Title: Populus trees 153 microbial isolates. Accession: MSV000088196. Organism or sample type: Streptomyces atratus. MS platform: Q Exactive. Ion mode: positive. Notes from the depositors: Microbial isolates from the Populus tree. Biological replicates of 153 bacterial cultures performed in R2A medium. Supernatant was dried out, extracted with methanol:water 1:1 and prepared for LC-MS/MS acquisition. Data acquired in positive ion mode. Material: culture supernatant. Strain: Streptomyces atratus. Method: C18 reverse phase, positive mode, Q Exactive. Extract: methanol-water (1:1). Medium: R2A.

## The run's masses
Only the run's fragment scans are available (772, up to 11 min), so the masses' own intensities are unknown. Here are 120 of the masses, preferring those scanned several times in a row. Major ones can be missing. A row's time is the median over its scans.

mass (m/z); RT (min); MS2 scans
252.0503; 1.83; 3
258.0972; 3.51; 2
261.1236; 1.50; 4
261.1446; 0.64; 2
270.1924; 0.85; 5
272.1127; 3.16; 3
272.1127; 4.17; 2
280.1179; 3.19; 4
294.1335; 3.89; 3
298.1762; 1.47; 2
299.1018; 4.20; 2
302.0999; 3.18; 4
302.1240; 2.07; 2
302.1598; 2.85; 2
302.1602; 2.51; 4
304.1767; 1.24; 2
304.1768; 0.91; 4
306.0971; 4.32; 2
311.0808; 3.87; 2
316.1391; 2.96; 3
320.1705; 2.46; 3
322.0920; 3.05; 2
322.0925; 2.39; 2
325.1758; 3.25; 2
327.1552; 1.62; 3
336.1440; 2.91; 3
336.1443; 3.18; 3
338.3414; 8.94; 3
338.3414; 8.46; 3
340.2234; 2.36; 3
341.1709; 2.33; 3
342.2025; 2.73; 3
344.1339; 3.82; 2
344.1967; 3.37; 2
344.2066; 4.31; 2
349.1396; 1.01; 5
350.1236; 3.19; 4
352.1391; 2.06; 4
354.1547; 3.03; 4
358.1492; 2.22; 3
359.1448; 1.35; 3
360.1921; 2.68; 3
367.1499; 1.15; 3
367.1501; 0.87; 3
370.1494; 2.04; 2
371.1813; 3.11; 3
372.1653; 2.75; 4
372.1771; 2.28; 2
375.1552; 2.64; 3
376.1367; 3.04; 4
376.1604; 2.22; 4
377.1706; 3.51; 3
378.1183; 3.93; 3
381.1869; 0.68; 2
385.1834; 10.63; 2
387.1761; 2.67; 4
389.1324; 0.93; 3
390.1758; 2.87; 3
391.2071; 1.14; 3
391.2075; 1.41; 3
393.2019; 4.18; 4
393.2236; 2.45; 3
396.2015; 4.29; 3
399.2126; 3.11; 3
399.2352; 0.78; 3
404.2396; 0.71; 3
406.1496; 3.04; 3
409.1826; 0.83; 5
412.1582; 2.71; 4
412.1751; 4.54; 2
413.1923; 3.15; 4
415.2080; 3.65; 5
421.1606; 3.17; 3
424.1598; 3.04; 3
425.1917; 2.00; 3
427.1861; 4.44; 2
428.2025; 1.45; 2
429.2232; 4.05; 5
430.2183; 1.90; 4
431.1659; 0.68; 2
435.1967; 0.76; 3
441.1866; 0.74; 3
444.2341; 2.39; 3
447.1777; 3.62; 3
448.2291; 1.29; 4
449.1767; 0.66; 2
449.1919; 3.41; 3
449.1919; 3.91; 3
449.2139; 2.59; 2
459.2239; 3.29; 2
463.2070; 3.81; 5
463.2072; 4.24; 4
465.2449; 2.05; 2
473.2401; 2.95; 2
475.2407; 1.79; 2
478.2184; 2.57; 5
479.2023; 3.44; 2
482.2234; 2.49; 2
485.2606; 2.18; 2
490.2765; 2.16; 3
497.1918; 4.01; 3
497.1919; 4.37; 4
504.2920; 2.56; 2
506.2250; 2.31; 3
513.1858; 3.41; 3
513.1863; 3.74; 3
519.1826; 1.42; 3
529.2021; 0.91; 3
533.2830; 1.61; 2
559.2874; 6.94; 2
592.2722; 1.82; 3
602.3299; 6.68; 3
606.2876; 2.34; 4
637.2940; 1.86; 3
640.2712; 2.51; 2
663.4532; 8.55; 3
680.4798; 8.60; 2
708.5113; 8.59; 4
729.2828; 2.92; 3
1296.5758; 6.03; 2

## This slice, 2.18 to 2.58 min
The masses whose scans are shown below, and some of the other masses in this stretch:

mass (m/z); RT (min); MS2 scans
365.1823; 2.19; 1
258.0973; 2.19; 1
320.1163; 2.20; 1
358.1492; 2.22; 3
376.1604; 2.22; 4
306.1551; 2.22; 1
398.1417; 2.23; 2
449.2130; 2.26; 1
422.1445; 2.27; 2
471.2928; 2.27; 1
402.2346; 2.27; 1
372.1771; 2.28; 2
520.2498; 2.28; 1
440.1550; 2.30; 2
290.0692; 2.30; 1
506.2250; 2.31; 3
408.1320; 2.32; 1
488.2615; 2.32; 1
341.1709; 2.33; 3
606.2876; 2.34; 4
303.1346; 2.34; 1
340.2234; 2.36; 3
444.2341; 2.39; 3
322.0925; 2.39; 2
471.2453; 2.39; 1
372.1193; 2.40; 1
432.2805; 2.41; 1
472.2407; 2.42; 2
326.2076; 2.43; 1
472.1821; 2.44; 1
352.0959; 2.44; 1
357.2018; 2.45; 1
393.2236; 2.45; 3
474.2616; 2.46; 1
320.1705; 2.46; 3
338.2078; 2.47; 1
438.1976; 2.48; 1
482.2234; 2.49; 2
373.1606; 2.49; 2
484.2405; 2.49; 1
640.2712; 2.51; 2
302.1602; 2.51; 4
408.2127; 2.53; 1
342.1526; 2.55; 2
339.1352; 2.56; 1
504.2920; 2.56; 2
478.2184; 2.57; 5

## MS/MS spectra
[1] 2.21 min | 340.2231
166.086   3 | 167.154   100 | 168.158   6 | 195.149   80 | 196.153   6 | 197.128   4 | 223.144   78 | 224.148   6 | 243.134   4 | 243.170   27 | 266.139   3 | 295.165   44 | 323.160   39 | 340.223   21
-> Ion formula probably C17H30N3O4+. (p = 0.78).
Fragment ions: 340.223: precursor; 295.165: C15H23N2O4+ (C2H7N lost); 243.170: C12H23N2O3+ (C5H7NO lost); 223.144: C12H19N2O2+ (C5H11NO2 lost); 195.149: C11H19N2O+ (C6H11NO3 lost); 167.154: C10H19N2+ (C7H11NO4 lost)

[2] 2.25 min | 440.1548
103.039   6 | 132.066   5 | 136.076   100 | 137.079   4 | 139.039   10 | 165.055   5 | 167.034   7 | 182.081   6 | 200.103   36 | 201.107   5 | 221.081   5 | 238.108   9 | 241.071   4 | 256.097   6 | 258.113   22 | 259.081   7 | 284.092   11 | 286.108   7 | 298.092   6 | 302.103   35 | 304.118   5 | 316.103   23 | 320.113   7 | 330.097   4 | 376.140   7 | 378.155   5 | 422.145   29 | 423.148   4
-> C20H26NO10+; most likely C20H25NO10 as [M+H]+. No structure assigned. (p = 0.95).
Fragment ions: 422.145: C20H24NO9+ (H2O lost); 378.155: C19H24NO7+ (CH2O3 lost); 376.140: C19H22NO7+ (CH2O2 + H2O lost); 330.097: C17H16NO6+; 320.113: C16H18NO6+ (C4H8O4 lost); 316.103: C13H18NO8+ (C7H8O2 lost); 304.118: C16H18NO5+ (C4H8O5 lost); 302.103: C16H16NO5+ (C4H10O5 lost); 298.092: C13H16NO7+ (C7H10O3 lost); 286.108: C16H16NO4+ (C4H10O6 lost); 259.081: C11H15O7+ (C9H11NO3 lost); 258.113: C15H16NO3+ (C5H10O7 lost); 256.097: C15H14NO3+ (C5H12O7 lost); 241.071: C11H13O6+ (C9H13NO4 lost); 238.108: C12H16NO4+; 221.081: C12H13O4+; 182.081: C9H12NO3+; 167.034: C8H7O4+; 165.055: C9H9O3+; 139.039: C7H7O3+; 136.076: C8H10NO+; 132.066: C5H10NO3+; 103.039: C4H7O3+

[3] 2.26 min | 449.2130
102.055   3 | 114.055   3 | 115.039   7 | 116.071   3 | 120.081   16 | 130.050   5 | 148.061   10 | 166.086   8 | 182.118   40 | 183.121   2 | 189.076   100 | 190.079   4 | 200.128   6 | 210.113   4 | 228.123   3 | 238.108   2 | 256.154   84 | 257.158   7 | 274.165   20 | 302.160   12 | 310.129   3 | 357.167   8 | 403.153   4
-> Ion formula probably C19H33N2O10+. (p = 0.75).
Fragment ions: 357.167: C16H25N2O7+ (C3H8O3 lost); 302.160: C14H24NO6+ (C5H9NO4 lost); 274.165: C13H24NO5+ (C6H9NO5 lost); 256.154: C13H22NO4+ (C6H11NO6 lost); 210.113: C11H16NO3+; 200.128: C10H18NO3+; 189.076: C8H13O5+; 182.118: C10H16NO2+; 166.086: C9H12NO2+; 148.061: C5H10NO4+; 130.050: C5H8NO3+; 120.081: C8H10N+; 115.039: C5H7O3+

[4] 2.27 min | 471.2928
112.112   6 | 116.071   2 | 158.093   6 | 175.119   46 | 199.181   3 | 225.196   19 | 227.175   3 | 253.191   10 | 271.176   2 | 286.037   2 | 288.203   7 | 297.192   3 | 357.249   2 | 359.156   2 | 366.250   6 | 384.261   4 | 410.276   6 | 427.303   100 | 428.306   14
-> Mass differences fit CO2 to 427.303. Low-mass fragments fit 158.093 C6H12N3O2+, 112.112 C7H14N+. Tentative formulas, best first: C21H39N6O6+ 0.21. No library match.

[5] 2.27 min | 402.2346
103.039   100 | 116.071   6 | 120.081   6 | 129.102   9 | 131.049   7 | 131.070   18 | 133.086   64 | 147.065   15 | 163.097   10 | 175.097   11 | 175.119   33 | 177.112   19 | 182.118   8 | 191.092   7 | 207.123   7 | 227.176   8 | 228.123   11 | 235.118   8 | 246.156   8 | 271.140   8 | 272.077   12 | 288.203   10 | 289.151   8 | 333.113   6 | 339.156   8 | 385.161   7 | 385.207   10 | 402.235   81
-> C17H32N5O6+; most likely C17H31N5O6 as [M+H]+. No structure assigned. (p = 0.96). Likely class: Carboxylic acids and derivatives.
Fragment ions: 402.235: precursor; 289.151: C11H21N4O5+ (C6H11NO lost); 288.203: C12H26N5O3+ (C5H6O3 lost); 271.140: C11H19N4O4+ (C6H13NO2 lost); 246.156: C9H20N5O3+ (C8H12O3 lost); 235.118: C10H19O6+ (C7H13N5 lost); 228.123: C11H18NO4+ (C6H14N4O2 lost); 227.176: C12H23N2O2+ (C5H9N3O4 lost); 207.123: C9H19O5+ (C8H13N5O lost); 191.092: C8H15O5+; 182.118: C10H16NO2+; 177.112: C8H17O4+; 175.119: C6H15N4O2+; 175.097: C8H15O4+; 163.097: C7H15O4+; 147.065: C6H11O4+; 133.086: C6H13O3+; 131.070: C6H11O3+; 131.049: C9H7O+; 129.102: C6H13N2O+; 120.081: C8H10N+; 116.071: C5H10NO2+; 103.039: C4H7O3+

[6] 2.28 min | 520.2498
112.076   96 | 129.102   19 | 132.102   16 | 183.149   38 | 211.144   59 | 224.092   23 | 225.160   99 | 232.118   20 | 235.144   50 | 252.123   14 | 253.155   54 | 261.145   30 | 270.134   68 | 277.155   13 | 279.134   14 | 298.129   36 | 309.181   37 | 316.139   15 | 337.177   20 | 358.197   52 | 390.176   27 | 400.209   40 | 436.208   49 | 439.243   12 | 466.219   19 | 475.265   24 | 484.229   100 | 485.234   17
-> C22H38N3O11+; most likely C22H37N3O11 as [M+H]+. No structure assigned. (p = 0.95).
Fragment ions: 484.229: C22H34N3O9+ (2 H2O lost); 466.219: C22H32N3O8+ (3 H2O lost); 436.208: C21H30N3O7+; 400.209: C18H30N3O7+ (C4H8O4 lost); 390.176: C17H28NO9+ (C5H10N2O2 lost); 358.197: C16H28N3O6+ (C6H10O5 lost); 337.177: C17H25N2O5+ (C5H13NO6 lost); 316.139: C14H22NO7+; 309.181: C16H25N2O4+; 298.129: C14H20NO6+; 279.134: C14H19N2O4+; 277.155: C15H21N2O3+; 270.134: C13H20NO5+; 261.145: C11H21N2O5+; 253.155: C13H21N2O3+; 252.123: C13H18NO4+; 235.144: C13H19N2O2+; 232.118: C10H18NO5+; 225.160: C12H21N2O2+; 224.092: C11H14NO4+; 211.144: C11H19N2O2+; 183.149: C10H19N2O+; 132.102: C6H14NO2+; 129.102: C6H13N2O+; 112.076: C6H10NO+

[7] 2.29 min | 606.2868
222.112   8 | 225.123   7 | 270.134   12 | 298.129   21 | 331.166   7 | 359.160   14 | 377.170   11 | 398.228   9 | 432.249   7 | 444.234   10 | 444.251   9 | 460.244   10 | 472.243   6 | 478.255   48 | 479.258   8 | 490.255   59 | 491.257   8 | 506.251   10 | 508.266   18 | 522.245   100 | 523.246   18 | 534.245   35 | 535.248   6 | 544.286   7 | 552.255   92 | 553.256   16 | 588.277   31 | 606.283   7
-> Mass differences fit H2O to 588.277, 3 H2O to 552.255, C6H10O5 to 444.234. No formula scored well. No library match.

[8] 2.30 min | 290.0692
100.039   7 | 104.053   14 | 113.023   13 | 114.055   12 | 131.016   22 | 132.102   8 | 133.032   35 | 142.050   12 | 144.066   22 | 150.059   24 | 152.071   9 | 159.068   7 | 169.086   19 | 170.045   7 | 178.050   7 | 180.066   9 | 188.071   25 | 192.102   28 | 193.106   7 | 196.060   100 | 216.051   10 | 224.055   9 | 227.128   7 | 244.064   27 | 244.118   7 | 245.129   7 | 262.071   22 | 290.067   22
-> C11H16NO6S+; most likely C11H15NO6S as [M+H]+. No structure assigned. (p = 0.84). Likely class: Carboxylic acids and derivatives.
Fragment ions: 290.067: precursor; 244.064: C10H14NO4S+ (CH2O2 lost); 224.055: C10H10NO5+; 216.051: C8H10NO6+ (C3H6S lost); 196.060: C9H10NO4+ (C2H6O2S lost); 192.102: C11H14NO2+ (H2O4S lost); 188.071: C11H10NO2+; 180.066: C9H10NO3+ (C2H6O3S lost); 178.050: C9H8NO3+; 170.045: C7H8NO4+ (C4H8O2S lost); 169.086: C9H13O3+ (C2H3NO3S lost); 152.071: C8H10NO2+ (C3H6O4S lost); 150.059: C5H12NO2S+ (C6H4O4 lost); 144.066: C6H10NO3+ (C5H6O3S lost); 142.050: C6H8NO3+ (C5H8O3S lost); 133.032: C5H9O2S+ (C6H7NO4 lost); 131.016: C5H7O2S+ (C6H9NO4 lost); 114.055: C5H8NO2+ (C6H8O4S lost); 113.023: C5H5O3+ (C6H11NO3S lost); 104.053: C4H10NS+ (C7H6O6 lost); 100.039: C4H6NO2+ (C7H10O4S lost)

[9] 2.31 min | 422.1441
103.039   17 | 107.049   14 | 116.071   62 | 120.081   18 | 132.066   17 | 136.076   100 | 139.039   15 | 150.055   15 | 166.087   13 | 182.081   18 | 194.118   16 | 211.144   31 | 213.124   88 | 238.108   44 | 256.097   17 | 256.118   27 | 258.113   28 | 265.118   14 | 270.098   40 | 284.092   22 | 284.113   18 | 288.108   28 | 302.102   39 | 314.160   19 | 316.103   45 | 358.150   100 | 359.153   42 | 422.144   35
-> Appears at about the same time as scan 2, and the two masses fit one molecule, C20H25NO10, as [M+H]+ there and [M+H-H2O]+ here. That would make the ion C20H24NO9+.
Fragment ions: 422.144: precursor; 316.103: C13H18NO8+ (C7H6O lost); 302.102: C16H16NO5+ (C4H8O4 lost); 288.108: C12H18NO7+ (C8H6O2 lost); 284.113: C13H18NO6+ (C7H6O3 lost); 284.092: C16H14NO4+ (C4H10O5 lost); 270.098: C12H16NO6+ (C8H8O3 lost); 258.113: C15H16NO3+ (C5H8O6 lost); 256.118: C12H18NO5+ (C8H6O4 lost); 256.097: C15H14NO3+ (C5H10O6 lost); 238.108: C12H16NO4+ (C8H8O5 lost); 194.118: C11H16NO2+; 182.081: C9H12NO3+; 166.087: C9H12NO2+; 150.055: C8H8NO2+; 139.039: C7H7O3+; 136.076: C8H10NO+; 132.066: C5H10NO3+; 120.081: C8H10N+; 116.071: C5H10NO2+; 107.049: C7H7O+; 103.039: C4H7O3+

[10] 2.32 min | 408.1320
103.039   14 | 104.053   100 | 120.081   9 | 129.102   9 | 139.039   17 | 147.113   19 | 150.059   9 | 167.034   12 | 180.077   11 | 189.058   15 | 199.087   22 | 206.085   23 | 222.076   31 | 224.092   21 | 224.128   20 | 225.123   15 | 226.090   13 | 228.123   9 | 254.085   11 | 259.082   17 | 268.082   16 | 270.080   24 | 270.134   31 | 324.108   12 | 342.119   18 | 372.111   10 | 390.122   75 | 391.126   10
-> Likely calcium adduct ion: CaC16H24N4O6+. (p = 0.57)

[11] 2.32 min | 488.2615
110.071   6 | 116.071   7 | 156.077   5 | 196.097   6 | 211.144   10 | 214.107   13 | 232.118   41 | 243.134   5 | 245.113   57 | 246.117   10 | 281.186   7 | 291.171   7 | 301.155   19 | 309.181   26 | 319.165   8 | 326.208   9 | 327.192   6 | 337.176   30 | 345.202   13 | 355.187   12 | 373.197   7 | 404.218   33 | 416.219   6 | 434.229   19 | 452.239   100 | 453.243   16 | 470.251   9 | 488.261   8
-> C22H38N3O9+; most likely C22H37N3O9 as [M+H]+. No structure assigned. (p = 0.74).
Fragment ions: 488.261: precursor; 470.251: C22H36N3O8+ (H2O lost); 452.239: C22H34N3O7+ (2 H2O lost); 434.229: C22H32N3O6+ (3 H2O lost); 416.219: C22H30N3O5+; 404.218: C21H30N3O5+; 373.197: C17H29N2O7+ (C5H9NO2 lost); 355.187: C17H27N2O6+ (C5H11NO3 lost); 345.202: C16H29N2O6+ (C6H9NO3 lost); 337.176: C17H25N2O5+ (C5H13NO4 lost); 327.192: C16H27N2O5+ (C6H11NO4 lost); 326.208: C16H28N3O4+ (C6H10O5 lost); 309.181: C16H25N2O4+ (C6H13NO5 lost); 291.171: C16H23N2O3+ (C6H15NO6 lost); 281.186: C15H25N2O3+; 245.113: C10H17N2O5+; 243.134: C11H19N2O4+; 232.118: C10H18NO5+; 214.107: C10H16NO4+; 211.144: C11H19N2O2+; 196.097: C10H14NO3+; 156.077: C6H10N3O2+; 116.071: C5H10NO2+; 110.071: C5H8N3+

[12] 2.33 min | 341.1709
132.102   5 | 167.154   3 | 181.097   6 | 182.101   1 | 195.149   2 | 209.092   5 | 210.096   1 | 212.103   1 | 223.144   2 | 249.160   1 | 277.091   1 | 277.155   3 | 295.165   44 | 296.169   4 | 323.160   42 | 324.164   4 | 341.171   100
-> C16H25N2O6+; most likely C16H24N2O6 as [M+H]+. No structure assigned. (p = 0.78).
Fragment ions: 341.171: precursor; 323.160: C16H23N2O5+ (H2O lost); 295.165: C15H23N2O4+ (CH2O2 lost); 277.155: C15H21N2O3+ (CH2O2 + H2O lost); 223.144: C12H19N2O2+ (C4H6O4 lost); 209.092: C10H13N2O3+ (C6H12O3 lost); 195.149: C11H19N2O+ (C5H6O5 lost); 181.097: C9H13N2O2+ (C7H12O4 lost); 167.154: C10H19N2+ (C6H6O6 lost); 132.102: C6H14NO2+

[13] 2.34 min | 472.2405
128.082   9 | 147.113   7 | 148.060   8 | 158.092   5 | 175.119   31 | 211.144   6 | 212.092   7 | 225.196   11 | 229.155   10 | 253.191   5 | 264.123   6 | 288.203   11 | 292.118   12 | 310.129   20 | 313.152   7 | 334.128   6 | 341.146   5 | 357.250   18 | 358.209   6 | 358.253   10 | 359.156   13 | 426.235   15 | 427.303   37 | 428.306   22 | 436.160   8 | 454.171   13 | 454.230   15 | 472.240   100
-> Ion formula probably C20H34N5O8+. This scan alone may not settle the call. (p = 0.81).
Fragment ions: 472.240: precursor; 454.230: C20H32N5O7+ (H2O lost); 426.235: C19H32N5O6+ (CH2O2 lost); 359.156: C14H23N4O7+ (C6H11NO lost); 358.209: C15H28N5O5+ (C5H6O3 lost); 357.250: C17H33N4O4+ (C3HNO4 lost); 341.146: C14H21N4O6+ (C6H13NO2 lost); 334.128: C17H20NO6+; 313.152: C13H21N4O5+ (C7H13NO3 lost); 310.129: C15H20NO6+ (C5H14N4O2 lost); 292.118: C15H18NO5+ (C5H16N4O3 lost); 288.203: C12H26N5O3+ (C8H8O5 lost); 264.123: C14H18NO4+; 253.191: C14H25N2O2+; 229.155: C11H21N2O3+; 225.196: C13H25N2O+; 212.092: C10H14NO4+; 211.144: C11H19N2O2+; 175.119: C6H15N4O2+; 158.092: C6H12N3O2+; 148.060: C5H10NO4+; 147.113: C6H15N2O2+; 128.082: C5H10N3O+

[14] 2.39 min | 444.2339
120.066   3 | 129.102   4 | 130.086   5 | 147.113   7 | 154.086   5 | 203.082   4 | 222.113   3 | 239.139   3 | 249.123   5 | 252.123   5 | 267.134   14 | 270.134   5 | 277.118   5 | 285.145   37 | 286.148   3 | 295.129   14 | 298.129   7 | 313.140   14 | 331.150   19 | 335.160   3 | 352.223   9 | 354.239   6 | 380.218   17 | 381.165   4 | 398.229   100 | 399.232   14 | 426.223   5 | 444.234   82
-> C20H34N3O8+; most likely C20H33N3O8 as [M+H]+. No structure assigned. (p = 0.94).
Fragment ions: 444.234: precursor; 426.223: C20H32N3O7+ (H2O lost); 398.229: C19H32N3O6+ (CH2O2 lost); 380.218: C19H30N3O5+ (CH2O2 + H2O lost); 354.239: C18H32N3O4+ (C2H2O4 lost); 352.223: C18H30N3O4+ (C2H4O4 lost); 331.150: C14H23N2O7+ (C6H11NO lost); 313.140: C14H21N2O6+ (C6H13NO2 lost); 298.129: C14H20NO6+ (C6H14N2O2 lost); 295.129: C14H19N2O5+ (C6H15NO3 lost); 285.145: C13H21N2O5+ (C7H13NO3 lost); 270.134: C13H20NO5+ (C7H14N2O3 lost); 267.134: C13H19N2O4+ (C7H15NO4 lost); 252.123: C13H18NO4+ (C7H16N2O4 lost); 249.123: C13H17N2O3+ (C7H17NO5 lost); 154.086: C8H12NO2+; 147.113: C6H15N2O2+; 130.086: C6H12NO2+; 129.102: C6H13N2O+

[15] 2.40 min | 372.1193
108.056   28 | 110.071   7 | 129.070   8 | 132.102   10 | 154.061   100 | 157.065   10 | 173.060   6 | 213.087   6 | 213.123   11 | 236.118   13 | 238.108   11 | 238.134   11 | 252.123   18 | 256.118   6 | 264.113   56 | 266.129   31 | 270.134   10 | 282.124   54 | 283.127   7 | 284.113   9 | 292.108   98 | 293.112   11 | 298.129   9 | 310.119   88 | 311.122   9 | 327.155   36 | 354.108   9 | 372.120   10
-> C18H18N3O6+; most likely C18H17N3O6 as [M+H]+. No structure assigned. (p = 0.75).
Fragment ions: 372.120: precursor; 354.108: C18H16N3O5+ (H2O lost); 310.119: C17H16N3O3+ (CH2O3 lost); 292.108: C17H14N3O2+ (CH4O4 lost); 282.124: C16H16N3O2+ (C2H2O4 lost); 266.129: C16H16N3O+ (C2H2O5 lost); 264.113: C16H14N3O+ (C2H4O5 lost); 238.134: C15H16N3+ (C3H2O6 lost); 236.118: C15H14N3+ (C3H4O6 lost); 213.087: C9H13N2O4+ (C9H5NO2 lost); 173.060: C11H9O2+ (C7H9N3O4 lost); 157.065: C11H9O+; 154.061: C6H8N3O2+; 129.070: C10H9+; 110.071: C5H8N3+; 108.056: C5H6N3+

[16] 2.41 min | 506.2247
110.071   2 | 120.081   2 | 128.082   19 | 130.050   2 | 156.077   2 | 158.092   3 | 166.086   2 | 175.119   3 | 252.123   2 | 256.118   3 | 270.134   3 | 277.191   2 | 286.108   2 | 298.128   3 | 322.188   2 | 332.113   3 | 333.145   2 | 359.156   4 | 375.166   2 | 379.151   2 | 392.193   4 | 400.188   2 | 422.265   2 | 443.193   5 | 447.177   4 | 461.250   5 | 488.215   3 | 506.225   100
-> C23H32N5O8+; most likely C23H31N5O8 as [M+H]+. No structure assigned. (p = 0.88).
Fragment ions: 506.225: precursor; 488.215: C23H30N5O7+ (H2O lost); 447.177: C22H27N2O8+ (CH5N3 lost); 443.193: C22H27N4O6+ (CH5NO2 lost); 400.188: C21H26N3O5+ (C2H6N2O3 lost); 392.193: C18H26N5O5+ (C5H6O3 lost); 379.151: C18H23N2O7+ (C5H9N3O lost); 375.166: C18H23N4O5+ (C5H9NO3 lost); 359.156: C14H23N4O7+ (C9H9NO lost); 333.145: C17H21N2O5+ (C6H11N3O3 lost); 332.113: C17H18NO6+ (C6H14N4O2 lost); 322.188: C15H24N5O3+ (C8H8O5 lost); 298.128: C14H20NO6+; 286.108: C16H16NO4+; 277.191: C16H25N2O2+; 270.134: C13H20NO5+; 256.118: C12H18NO5+; 252.123: C13H18NO4+; 175.119: C6H15N4O2+; 166.086: C9H12NO2+; 158.092: C6H12N3O2+; 156.077: C6H10N3O2+; 130.050: C5H8NO3+; 128.082: C5H10N3O+; 120.081: C8H10N+; 110.071: C5H8N3+

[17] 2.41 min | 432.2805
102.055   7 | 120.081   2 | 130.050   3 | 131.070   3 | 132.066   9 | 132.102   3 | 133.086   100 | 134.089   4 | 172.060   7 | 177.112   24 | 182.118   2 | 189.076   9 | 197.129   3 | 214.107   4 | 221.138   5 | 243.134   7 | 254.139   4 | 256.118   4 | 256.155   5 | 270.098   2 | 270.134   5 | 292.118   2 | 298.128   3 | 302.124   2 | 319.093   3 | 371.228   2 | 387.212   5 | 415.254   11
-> Likely Nonaethylene glycol, OCCOCCOCCOCCOCCOCCOCCOCCOCCO or a close isomer (C18H38O10, [M+NH4]+). (p = 0.78). Likely class: Organooxygen compounds.
Fragment ions: 415.254: C18H39O10+ (NH3 lost); 221.138: C10H21O5+; 189.076: C8H13O5+; 177.112: C8H17O4+; 172.060: C7H10NO4+; 133.086: C6H13O3+
Structure candidates for C18H38O10 [M+NH4]+, most likely first: 35% Nonaethylene glycol, OCCOCCOCCOCCOCCOCCOCCOCCOCCO; 65% none of these

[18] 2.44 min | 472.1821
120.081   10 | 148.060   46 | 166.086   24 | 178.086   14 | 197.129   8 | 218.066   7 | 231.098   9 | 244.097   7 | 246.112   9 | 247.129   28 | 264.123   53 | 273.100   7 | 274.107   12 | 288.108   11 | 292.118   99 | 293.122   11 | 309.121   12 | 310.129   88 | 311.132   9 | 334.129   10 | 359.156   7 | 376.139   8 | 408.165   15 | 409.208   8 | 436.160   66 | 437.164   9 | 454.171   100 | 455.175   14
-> Ion formula C21H30NO11+; adduct and structure open. (p = 0.94).
Fragment ions: 454.171: C21H28NO10+ (H2O lost); 436.160: C21H26NO9+ (2 H2O lost); 408.165: C20H26NO8+ (CH2O2 + H2O lost); 376.139: C19H22NO7+; 334.129: C17H20NO6+ (C4H10O5 lost); 310.129: C15H20NO6+ (C6H10O5 lost); 309.121: C15H19NO6+•; 292.118: C15H18NO5+ (C6H12O6 lost); 288.108: C12H18NO7+ (C9H12O4 lost); 274.107: C15H16NO4+ (C6H14O7 lost); 264.123: C14H18NO4+; 246.112: C14H16NO3+; 244.097: C14H14NO3+; 218.066: C8H12NO6+; 178.086: C10H12NO2+; 166.086: C9H12NO2+; 148.060: C5H10NO4+; 120.081: C8H10N+

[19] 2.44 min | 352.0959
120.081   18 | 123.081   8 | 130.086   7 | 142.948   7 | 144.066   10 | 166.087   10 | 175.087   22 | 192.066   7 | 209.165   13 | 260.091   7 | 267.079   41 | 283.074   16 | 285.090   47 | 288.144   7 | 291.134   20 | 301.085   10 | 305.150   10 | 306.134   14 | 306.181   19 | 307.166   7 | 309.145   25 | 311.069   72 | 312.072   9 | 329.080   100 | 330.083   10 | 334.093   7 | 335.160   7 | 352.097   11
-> Low-mass fragments fit 144.066 C6H10NO3+, 130.086 C6H12NO2+, 123.081 C8H11O+, 120.081 C8H10N+. No formula scored well. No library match.

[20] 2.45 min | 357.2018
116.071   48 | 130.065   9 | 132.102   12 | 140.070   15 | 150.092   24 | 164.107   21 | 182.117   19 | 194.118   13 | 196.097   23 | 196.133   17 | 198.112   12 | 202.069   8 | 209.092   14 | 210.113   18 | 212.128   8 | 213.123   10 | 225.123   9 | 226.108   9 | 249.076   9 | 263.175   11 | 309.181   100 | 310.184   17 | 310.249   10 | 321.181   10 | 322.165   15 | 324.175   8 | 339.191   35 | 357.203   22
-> Ion formula probably C17H29N2O6+. Another ion of the same compound would help confirm this. (p = 0.69).
Fragment ions: 357.203: precursor; 339.191: C17H27N2O5+ (H2O lost); 322.165: C17H24NO5+ (H2O + NH3 lost); 321.181: C17H25N2O4+ (2 H2O lost); 309.181: C16H25N2O4+ (CH4O2 lost); 263.175: C15H23N2O2+ (C2H6O4 lost); 226.108: C11H16NO4+ (C6H13NO2 lost); 225.123: C11H17N2O3+ (C6H12O3 lost); 213.123: C10H17N2O3+ (C7H12O3 lost); 212.128: C11H18NO3+ (C6H11NO3 lost); 210.113: C11H16NO3+ (C6H13NO3 lost); 209.092: C10H13N2O3+ (C7H16O3 lost); 198.112: C10H16NO3+ (C7H13NO3 lost); 196.133: C11H18NO2+ (C6H11NO4 lost); 196.097: C10H14NO3+ (C7H15NO3 lost); 194.118: C11H16NO2+ (C6H13NO4 lost); 182.117: C10H16NO2+ (C7H13NO4 lost); 164.107: C10H14NO+ (C7H15NO5 lost); 150.092: C9H12NO+; 140.070: C7H10NO2+; 132.102: C6H14NO2+; 130.065: C9H8N+; 116.071: C5H10NO2+

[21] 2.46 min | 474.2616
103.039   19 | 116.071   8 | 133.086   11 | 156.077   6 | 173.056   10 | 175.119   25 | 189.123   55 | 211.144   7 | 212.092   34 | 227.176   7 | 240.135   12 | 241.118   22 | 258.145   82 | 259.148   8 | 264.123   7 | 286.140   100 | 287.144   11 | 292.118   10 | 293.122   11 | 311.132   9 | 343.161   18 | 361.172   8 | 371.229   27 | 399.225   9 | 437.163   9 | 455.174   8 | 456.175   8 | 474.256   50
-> Low-mass fragments fit 173.056 C6H9N2O4+, 156.077 C6H10N3O2+, 133.086 C6H13O3+, 116.071 C5H10NO2+, 103.039 C4H7O3+. No formula scored well. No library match.

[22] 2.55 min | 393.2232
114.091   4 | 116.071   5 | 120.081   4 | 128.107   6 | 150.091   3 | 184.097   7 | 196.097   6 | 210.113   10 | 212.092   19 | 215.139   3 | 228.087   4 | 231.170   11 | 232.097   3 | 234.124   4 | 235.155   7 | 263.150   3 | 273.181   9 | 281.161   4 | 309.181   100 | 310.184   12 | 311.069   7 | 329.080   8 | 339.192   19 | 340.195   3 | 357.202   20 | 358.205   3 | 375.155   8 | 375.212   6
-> Ion formula probably C17H33N2O8+. (p = 0.67).
Fragment ions: 375.212: C17H31N2O7+ (H2O lost); 357.202: C17H29N2O6+ (2 H2O lost); 339.192: C17H27N2O5+ (3 H2O lost); 309.181: C16H25N2O4+; 273.181: C13H25N2O4+ (C4H8O4 lost); 231.170: C11H23N2O3+ (C6H10O5 lost); 212.092: C10H14NO4+; 210.113: C11H16NO3+; 196.097: C10H14NO3+; 184.097: C9H14NO3+; 128.107: C7H14NO+; 120.081: C8H10N+; 116.071: C5H10NO2+

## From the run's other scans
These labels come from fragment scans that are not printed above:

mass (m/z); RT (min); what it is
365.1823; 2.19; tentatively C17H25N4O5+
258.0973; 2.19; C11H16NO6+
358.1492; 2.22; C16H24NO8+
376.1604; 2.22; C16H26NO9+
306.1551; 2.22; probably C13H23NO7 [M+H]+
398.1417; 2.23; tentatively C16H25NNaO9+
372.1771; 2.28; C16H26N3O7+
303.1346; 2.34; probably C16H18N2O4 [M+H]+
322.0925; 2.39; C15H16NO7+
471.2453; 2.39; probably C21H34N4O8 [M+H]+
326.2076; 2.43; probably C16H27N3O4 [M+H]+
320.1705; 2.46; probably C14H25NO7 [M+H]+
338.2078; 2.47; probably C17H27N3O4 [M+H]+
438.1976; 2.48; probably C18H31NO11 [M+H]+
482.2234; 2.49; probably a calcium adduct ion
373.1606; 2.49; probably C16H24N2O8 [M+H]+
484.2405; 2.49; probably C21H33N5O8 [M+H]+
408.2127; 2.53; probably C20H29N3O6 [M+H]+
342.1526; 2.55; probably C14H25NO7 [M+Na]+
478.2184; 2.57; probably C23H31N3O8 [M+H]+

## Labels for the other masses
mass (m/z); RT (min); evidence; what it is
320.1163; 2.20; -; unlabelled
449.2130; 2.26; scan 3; tentatively C19H33N2O10+
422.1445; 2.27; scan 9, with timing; probably [M+H-H2O]+ of the molecule that gives 440.1550 (C20H25NO10)
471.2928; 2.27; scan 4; unlabelled
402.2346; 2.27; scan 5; probably C17H31N5O6 [M+H]+
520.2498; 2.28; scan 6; probably C22H37N3O11 [M+H]+
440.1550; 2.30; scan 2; probably C20H25NO10 [M+H]+
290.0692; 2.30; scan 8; probably C11H15NO6S [M+H]+
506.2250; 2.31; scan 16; probably C23H31N5O8 [M+H]+
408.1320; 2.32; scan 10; probably a calcium adduct ion
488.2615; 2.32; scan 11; probably C22H37N3O9 [M+H]+
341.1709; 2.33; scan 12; probably C16H24N2O6 [M+H]+
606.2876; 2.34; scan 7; unlabelled
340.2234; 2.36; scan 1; tentatively C17H30N3O4+
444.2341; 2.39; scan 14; probably C20H33N3O8 [M+H]+
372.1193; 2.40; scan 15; probably C18H17N3O6 [M+H]+
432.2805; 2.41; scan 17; likely Nonaethylene glycol or an isomer, C18H38O10 [M+NH4]+, usually a lab contaminant
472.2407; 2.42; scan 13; tentatively C20H34N5O8+
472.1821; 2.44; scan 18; C21H30NO11+
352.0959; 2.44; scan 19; unlabelled
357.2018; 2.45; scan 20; tentatively C17H29N2O6+
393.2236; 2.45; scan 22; tentatively C17H33N2O8+
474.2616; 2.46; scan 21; unlabelled
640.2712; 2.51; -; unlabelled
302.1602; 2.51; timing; probably [M+H-H2O]+ of the molecule that gives 320.1705 (C14H25NO7)
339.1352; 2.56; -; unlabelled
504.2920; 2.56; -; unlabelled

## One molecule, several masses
- At 2.30 min, 2 masses probably come from one molecule, C20H25NO10: 440.1550 [M+H]+ and 422.1445 [M+H-H2O]+.
- At 2.46 min, 2 masses probably come from one molecule, C14H25NO7: 320.1705 [M+H]+ and 302.1602 [M+H-H2O]+.